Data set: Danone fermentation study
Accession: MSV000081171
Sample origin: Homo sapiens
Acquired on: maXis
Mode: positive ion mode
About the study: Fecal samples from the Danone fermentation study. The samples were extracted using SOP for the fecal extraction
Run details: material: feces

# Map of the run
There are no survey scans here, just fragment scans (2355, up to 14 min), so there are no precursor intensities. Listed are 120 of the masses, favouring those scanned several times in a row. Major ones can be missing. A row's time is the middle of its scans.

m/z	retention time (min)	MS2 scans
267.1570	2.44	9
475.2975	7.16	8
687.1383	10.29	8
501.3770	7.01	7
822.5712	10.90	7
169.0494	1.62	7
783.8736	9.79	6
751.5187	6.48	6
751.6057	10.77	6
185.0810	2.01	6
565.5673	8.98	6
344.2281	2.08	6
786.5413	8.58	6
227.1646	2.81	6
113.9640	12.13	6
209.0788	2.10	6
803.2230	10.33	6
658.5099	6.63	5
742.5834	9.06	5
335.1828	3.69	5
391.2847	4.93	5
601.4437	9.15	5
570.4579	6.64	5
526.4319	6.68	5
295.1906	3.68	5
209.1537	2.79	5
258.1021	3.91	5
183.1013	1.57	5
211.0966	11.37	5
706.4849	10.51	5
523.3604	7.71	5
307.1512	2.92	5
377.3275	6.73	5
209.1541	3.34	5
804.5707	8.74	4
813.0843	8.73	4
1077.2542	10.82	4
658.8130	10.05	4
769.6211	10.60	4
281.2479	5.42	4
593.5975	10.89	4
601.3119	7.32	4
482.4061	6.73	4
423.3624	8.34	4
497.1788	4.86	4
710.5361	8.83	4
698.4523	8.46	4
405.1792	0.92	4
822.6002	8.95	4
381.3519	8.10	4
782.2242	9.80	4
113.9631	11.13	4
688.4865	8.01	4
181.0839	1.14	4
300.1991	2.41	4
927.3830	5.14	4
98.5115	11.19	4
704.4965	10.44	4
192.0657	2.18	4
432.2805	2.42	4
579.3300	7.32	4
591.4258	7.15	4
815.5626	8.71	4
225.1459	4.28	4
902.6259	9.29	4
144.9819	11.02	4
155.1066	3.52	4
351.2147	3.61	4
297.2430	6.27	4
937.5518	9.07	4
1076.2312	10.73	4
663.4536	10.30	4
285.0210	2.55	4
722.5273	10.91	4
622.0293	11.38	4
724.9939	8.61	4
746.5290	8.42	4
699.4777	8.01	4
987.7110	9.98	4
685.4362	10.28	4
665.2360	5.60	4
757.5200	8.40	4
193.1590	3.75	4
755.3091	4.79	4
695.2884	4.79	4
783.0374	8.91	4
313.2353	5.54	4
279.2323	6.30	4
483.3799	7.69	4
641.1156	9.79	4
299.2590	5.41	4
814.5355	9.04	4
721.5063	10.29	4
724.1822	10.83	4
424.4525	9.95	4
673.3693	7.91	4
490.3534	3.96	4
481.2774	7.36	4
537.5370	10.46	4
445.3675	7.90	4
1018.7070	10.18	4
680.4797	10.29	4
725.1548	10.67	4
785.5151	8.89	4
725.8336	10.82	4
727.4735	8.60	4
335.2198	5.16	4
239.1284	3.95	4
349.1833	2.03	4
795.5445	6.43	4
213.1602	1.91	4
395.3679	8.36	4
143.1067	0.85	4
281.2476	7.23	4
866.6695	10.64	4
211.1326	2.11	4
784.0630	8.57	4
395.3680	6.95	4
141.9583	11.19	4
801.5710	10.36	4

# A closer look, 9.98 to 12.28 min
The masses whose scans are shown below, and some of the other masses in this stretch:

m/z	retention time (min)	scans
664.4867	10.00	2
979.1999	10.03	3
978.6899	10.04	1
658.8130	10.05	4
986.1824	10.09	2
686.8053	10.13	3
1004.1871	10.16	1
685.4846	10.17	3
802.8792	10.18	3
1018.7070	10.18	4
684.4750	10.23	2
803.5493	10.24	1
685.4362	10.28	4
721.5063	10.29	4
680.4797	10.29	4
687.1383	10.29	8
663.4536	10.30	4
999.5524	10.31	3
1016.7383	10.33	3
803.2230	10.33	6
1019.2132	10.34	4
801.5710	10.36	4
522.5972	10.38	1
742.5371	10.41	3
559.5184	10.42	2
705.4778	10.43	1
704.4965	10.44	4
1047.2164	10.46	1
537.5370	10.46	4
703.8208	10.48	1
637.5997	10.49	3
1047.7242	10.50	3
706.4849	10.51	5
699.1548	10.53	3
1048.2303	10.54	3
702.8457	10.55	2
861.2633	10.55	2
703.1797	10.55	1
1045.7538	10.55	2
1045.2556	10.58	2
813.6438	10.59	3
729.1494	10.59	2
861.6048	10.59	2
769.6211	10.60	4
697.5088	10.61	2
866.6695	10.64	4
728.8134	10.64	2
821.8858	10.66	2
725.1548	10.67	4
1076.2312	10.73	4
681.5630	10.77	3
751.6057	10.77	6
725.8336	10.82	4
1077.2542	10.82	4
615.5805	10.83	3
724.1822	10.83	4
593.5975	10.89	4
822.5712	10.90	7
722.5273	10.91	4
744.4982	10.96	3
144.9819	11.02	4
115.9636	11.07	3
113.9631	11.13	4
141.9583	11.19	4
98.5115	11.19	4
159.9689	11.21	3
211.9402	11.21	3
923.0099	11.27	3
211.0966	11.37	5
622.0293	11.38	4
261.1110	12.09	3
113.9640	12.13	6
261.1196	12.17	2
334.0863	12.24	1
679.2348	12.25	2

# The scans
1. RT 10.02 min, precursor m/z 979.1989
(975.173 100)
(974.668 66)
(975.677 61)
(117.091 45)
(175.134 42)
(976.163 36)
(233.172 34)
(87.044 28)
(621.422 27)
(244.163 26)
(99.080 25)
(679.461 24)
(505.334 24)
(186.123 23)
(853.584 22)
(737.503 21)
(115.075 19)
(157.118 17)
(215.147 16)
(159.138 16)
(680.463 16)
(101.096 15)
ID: Small ions: 159.138 C9H19O2+, 117.091 C6H13O2+, 115.075 C6H11O2+, 101.096 C6H13O+, 87.044 C4H7O2+.

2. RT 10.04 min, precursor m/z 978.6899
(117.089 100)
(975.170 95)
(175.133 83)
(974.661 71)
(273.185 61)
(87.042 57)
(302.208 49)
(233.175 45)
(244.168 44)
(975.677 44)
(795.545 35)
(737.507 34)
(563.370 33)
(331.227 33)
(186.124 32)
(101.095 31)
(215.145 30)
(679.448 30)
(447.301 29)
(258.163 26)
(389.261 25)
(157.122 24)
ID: Small ions: 157.122 C9H17O2+.

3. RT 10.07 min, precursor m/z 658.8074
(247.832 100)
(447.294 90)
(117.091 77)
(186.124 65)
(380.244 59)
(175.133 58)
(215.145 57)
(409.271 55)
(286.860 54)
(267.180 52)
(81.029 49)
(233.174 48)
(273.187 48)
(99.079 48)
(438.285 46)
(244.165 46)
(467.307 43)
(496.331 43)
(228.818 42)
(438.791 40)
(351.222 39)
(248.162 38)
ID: Small ions: 117.091 C6H13O2+.

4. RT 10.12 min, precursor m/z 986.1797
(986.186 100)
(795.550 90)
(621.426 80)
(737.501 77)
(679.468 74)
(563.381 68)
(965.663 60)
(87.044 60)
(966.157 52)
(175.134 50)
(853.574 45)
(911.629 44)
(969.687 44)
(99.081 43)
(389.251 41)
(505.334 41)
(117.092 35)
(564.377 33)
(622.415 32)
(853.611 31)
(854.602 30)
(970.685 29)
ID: Small ions: 99.081 C6H11O+, 87.044 C4H7O2+.

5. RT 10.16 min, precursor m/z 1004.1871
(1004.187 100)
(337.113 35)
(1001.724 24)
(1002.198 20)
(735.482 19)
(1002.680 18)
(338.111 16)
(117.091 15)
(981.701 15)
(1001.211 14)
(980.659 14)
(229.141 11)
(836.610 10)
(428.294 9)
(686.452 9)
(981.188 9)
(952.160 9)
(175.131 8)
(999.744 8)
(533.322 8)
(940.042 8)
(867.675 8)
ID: Small ions: 117.091 C6H13O2+.

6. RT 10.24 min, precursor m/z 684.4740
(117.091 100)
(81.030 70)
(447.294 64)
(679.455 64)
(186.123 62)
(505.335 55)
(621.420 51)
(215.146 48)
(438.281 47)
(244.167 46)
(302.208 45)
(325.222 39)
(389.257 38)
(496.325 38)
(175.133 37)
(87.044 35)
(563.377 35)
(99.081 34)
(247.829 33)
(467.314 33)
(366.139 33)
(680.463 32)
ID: Small ions: 117.091 C6H13O2+, 87.044 C4H7O2+.

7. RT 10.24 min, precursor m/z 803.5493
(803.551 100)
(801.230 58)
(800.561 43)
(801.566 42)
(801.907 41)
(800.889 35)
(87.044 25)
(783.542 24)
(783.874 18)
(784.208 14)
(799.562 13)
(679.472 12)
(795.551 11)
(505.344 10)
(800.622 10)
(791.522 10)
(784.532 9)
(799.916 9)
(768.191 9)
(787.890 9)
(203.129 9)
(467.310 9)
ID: Losses from the precursor: HF to 783.542. Small ions: 87.044 C4H7O2+.

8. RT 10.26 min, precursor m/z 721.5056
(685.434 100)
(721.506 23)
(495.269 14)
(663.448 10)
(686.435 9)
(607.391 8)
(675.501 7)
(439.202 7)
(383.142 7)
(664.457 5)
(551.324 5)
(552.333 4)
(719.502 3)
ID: Tentative composition C44H70N2O4P+. Another ion of the same compound would help confirm this. Some main peaks are unassigned, so the spectrum may be mixed.

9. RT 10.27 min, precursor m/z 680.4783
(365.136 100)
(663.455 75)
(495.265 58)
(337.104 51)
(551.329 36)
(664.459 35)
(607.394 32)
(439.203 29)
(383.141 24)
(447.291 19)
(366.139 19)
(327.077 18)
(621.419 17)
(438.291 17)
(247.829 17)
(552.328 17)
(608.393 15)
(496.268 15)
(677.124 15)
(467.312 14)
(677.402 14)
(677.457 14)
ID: Tentative composition C42H67NO4P+. A better scan would help confirm this.

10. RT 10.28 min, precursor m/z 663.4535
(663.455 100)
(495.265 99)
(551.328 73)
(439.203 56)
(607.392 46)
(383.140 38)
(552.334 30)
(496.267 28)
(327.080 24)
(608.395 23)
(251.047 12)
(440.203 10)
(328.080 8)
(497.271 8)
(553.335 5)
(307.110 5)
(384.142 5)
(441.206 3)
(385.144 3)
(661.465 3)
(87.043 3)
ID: [M+H]+, C42H63O4P, CC(C)(C)c1ccc(OP(=O)(Oc2ccc(C(C)(C)C)cc2C(C)(C)C)Oc2ccc(C(C)(C)C)cc2C(C)(C)C)c(C(C)(C)C)c1, Tris(2,4-di-tert-butylphenyl)phosphate [level 2]. Class: Organic acids and derivatives > Organic phosphoric acids and derivatives.
Assigned peaks:
383.140: C22H24O4P+
439.203: C26H32O4P+
495.265: C30H40O4P+
551.328: C34H48O4P+
607.392: C38H56O4P+
608.395: C38H57O4P+•
663.455: precursor

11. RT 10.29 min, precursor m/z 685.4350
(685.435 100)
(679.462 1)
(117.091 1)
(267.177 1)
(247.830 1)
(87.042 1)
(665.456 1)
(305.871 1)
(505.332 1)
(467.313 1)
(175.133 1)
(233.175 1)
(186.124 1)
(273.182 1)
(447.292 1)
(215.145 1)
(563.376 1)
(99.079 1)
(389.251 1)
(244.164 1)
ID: Elutes with scan 10, and the two masses fit one molecule, C42H63O4P, as [M+H]+ there and [M+Na]+ here. That would make the ion C42H63NaO4P+.

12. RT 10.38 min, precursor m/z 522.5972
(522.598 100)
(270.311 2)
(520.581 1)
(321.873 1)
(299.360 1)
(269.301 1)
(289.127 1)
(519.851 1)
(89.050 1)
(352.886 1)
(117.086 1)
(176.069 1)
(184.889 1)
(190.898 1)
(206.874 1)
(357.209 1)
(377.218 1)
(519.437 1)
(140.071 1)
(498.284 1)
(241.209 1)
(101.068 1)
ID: Tentative composition C36H76N+.

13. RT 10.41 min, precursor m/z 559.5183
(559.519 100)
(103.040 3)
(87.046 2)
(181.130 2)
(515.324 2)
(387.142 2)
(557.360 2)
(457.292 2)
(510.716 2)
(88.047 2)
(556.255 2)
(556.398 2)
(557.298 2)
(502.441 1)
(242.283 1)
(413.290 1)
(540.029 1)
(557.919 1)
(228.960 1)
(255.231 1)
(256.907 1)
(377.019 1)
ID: Tentative composition C34H68N2NaO2+. Another ion of the same compound would help confirm this.

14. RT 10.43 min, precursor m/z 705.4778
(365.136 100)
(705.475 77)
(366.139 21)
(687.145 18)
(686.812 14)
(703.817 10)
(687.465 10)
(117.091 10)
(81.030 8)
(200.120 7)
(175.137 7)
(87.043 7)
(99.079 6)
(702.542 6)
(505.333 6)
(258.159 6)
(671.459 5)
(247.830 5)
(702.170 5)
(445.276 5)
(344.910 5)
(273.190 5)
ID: Losses from the precursor: H2O to 687.465. Small ions: 117.091 C6H13O2+.

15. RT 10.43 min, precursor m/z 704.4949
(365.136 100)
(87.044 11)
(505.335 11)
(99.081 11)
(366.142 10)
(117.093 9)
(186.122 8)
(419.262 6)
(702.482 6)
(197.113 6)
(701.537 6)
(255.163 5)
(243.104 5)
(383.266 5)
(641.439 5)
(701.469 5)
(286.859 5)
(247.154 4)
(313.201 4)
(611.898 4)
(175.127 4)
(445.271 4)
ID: Small ions: 99.081 C6H11O+, 87.044 C4H7O2+.

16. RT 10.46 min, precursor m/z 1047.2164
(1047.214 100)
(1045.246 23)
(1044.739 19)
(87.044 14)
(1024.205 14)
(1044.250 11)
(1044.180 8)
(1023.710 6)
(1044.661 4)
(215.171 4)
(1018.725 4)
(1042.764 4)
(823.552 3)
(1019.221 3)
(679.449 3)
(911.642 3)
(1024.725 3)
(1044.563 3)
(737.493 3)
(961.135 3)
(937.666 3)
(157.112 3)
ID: Losses from the precursor: CO to 1019.221. Small ions: 87.044 C4H7O2+.

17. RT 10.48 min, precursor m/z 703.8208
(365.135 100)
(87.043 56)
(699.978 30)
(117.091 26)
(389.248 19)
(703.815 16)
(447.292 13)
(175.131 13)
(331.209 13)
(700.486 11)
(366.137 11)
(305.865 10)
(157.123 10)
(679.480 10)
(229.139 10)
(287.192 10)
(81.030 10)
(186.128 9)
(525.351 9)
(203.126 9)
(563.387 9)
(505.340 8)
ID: Small ions: 117.091 C6H13O2+, 87.043 C4H7O2+.

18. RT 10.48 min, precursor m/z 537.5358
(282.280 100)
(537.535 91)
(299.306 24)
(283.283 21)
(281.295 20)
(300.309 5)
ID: Composition C34H69N2O2+; not identified further. A better scan would help confirm this.

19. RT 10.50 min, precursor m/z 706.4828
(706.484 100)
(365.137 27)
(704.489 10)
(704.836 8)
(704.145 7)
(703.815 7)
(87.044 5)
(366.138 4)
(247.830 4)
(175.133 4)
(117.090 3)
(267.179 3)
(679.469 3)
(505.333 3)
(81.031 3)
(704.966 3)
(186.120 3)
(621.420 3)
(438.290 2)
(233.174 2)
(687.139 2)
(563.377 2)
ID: Losses from the precursor: HCN to 679.469. Small ions: 87.044 C4H7O2+.

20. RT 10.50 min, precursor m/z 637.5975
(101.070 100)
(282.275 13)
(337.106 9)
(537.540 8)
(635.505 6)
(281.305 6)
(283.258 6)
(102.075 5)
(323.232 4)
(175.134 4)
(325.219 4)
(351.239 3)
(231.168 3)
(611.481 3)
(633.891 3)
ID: Reads as inorganic or metal-containing ion. A better scan would help confirm this.

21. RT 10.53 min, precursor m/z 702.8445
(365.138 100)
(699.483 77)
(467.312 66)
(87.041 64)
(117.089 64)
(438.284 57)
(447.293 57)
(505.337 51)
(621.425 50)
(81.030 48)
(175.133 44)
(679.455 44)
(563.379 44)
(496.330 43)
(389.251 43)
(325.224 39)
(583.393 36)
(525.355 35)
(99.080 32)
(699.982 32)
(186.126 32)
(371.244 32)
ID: Small ions: 99.080 C6H11O+.

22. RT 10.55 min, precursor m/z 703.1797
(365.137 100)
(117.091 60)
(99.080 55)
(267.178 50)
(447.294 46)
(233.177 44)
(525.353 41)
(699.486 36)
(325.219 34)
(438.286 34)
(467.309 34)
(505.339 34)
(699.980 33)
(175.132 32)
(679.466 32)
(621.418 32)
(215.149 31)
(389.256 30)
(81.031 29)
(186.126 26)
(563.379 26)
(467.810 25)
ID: Small ions: 117.091 C6H13O2+, 99.080 C6H11O+.

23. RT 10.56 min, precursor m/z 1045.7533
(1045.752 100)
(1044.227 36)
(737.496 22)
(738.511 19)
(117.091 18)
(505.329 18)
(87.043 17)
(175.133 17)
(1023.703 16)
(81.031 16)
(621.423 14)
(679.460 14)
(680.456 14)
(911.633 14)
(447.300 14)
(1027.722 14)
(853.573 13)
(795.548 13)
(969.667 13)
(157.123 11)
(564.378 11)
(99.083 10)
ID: Small ions: 157.123 C9H17O2+, 117.091 C6H13O2+.

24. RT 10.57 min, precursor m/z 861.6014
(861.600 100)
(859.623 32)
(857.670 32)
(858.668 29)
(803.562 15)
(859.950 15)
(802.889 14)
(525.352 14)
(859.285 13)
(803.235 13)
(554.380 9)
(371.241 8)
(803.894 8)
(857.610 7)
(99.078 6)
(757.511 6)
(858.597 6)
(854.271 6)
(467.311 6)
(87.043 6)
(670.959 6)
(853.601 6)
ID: Small ions: 87.043 C4H7O2+.

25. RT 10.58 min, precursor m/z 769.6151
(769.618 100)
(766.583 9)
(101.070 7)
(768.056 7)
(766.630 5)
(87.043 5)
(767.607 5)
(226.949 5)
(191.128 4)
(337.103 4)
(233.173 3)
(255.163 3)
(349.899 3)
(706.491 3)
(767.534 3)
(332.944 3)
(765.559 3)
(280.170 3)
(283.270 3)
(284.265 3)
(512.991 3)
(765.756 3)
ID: Small ions: 101.070 C4H9N2O+.

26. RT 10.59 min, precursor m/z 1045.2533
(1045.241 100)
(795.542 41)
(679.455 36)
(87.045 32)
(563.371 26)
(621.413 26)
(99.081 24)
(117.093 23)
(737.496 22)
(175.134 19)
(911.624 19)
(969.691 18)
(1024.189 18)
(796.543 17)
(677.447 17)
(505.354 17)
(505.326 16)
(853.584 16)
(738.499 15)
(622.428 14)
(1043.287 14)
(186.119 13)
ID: Small ions: 99.081 C6H11O+, 87.045 C4H7O2+.

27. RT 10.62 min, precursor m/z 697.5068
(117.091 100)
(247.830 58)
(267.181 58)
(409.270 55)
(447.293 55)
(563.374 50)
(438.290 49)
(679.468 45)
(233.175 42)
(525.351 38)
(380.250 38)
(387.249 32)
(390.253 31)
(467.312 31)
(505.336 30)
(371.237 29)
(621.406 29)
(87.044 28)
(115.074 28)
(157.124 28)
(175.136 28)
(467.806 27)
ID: Small ions: 117.091 C6H13O2+, 87.044 C4H7O2+.

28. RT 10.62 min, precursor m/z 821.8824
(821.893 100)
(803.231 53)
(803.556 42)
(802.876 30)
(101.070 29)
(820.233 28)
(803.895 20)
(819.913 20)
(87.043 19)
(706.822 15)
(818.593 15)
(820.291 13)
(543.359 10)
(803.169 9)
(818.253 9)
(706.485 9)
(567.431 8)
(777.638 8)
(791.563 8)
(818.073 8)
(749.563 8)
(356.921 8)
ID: Small ions: 101.070 C4H9N2O+, 87.043 C4H7O2+.

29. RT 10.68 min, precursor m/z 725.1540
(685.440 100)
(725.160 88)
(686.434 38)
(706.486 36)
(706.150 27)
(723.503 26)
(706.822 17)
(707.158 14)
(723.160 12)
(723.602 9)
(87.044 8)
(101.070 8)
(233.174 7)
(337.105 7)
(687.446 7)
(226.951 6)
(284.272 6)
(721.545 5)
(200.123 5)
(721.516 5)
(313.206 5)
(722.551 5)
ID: Small ions: 101.070 C4H9N2O+, 87.044 C4H7O2+.

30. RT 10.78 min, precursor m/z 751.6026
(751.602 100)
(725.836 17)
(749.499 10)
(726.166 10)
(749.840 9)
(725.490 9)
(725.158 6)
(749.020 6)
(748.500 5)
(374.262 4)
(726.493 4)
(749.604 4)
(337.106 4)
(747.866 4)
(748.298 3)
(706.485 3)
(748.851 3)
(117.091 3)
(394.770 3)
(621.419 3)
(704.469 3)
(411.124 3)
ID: Small ions: 117.091 C6H13O2+.

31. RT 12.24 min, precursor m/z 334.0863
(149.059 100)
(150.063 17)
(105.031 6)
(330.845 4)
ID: Ranked ion formulas (unconfirmed): C15H16N3O4S+ 0.29.

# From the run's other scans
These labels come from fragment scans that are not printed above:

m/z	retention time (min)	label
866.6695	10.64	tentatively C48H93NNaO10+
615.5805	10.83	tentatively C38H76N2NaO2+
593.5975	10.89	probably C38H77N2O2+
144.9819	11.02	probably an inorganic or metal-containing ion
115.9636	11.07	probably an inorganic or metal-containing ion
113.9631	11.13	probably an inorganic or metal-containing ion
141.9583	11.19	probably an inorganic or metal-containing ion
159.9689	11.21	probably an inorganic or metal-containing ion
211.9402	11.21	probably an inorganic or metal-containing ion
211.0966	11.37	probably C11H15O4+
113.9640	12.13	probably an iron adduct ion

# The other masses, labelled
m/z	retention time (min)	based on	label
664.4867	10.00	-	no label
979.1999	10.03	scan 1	no label
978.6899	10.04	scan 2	no label
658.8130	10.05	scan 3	no label
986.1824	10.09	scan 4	no label
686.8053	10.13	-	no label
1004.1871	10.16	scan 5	no label
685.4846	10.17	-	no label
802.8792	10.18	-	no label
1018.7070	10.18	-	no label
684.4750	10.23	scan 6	no label
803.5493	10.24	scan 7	no label
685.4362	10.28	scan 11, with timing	probably [M+Na]+ of the molecule that gives 663.4536 (putatively Tris(2,4-di-tert-butylphenyl)phosphate), usually a lab contaminant
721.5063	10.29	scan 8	tentatively C44H70N2O4P+ (the spectrum may be mixed)
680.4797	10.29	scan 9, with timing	probably [M+NH4]+ of the molecule that gives 663.4536 (putatively Tris(2,4-di-tert-butylphenyl)phosphate), usually a lab contaminant
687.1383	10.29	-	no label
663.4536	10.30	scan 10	putatively Tris(2,4-di-tert-butylphenyl)phosphate, C42H63O4P [M+H]+, usually a lab contaminant
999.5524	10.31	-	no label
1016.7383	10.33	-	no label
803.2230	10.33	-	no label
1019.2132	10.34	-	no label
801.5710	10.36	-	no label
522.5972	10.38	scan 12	tentatively C36H76N+
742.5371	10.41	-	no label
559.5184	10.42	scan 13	tentatively C34H68N2NaO2+
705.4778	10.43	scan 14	no label
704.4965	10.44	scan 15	no label
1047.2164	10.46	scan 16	no label
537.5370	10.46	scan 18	probably C34H69N2O2+
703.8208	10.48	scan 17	no label
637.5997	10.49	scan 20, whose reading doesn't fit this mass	no label
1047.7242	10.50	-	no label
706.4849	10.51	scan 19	no label
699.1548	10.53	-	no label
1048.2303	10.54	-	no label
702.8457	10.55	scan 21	no label
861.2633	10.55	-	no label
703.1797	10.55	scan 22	no label
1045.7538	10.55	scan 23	no label
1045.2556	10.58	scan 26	no label
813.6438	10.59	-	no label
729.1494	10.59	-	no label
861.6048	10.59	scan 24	no label
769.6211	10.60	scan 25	no label
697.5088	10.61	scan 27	no label
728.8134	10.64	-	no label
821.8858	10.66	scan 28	no label
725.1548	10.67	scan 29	no label
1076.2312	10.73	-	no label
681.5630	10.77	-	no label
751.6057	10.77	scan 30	no label
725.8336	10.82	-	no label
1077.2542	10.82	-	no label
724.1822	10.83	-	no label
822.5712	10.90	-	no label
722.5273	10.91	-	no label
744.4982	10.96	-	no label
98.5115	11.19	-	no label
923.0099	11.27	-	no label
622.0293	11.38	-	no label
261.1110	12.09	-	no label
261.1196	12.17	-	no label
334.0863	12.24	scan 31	no label
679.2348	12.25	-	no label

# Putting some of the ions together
- At 10.30 min, 3 masses probably come from one molecule, putatively Tris(2,4-di-tert-butylphenyl)phosphate (C42H63O4P), usually a lab contaminant: 663.4536 [M+H]+, 685.4362 [M+Na]+ and 680.4797 [M+NH4]+.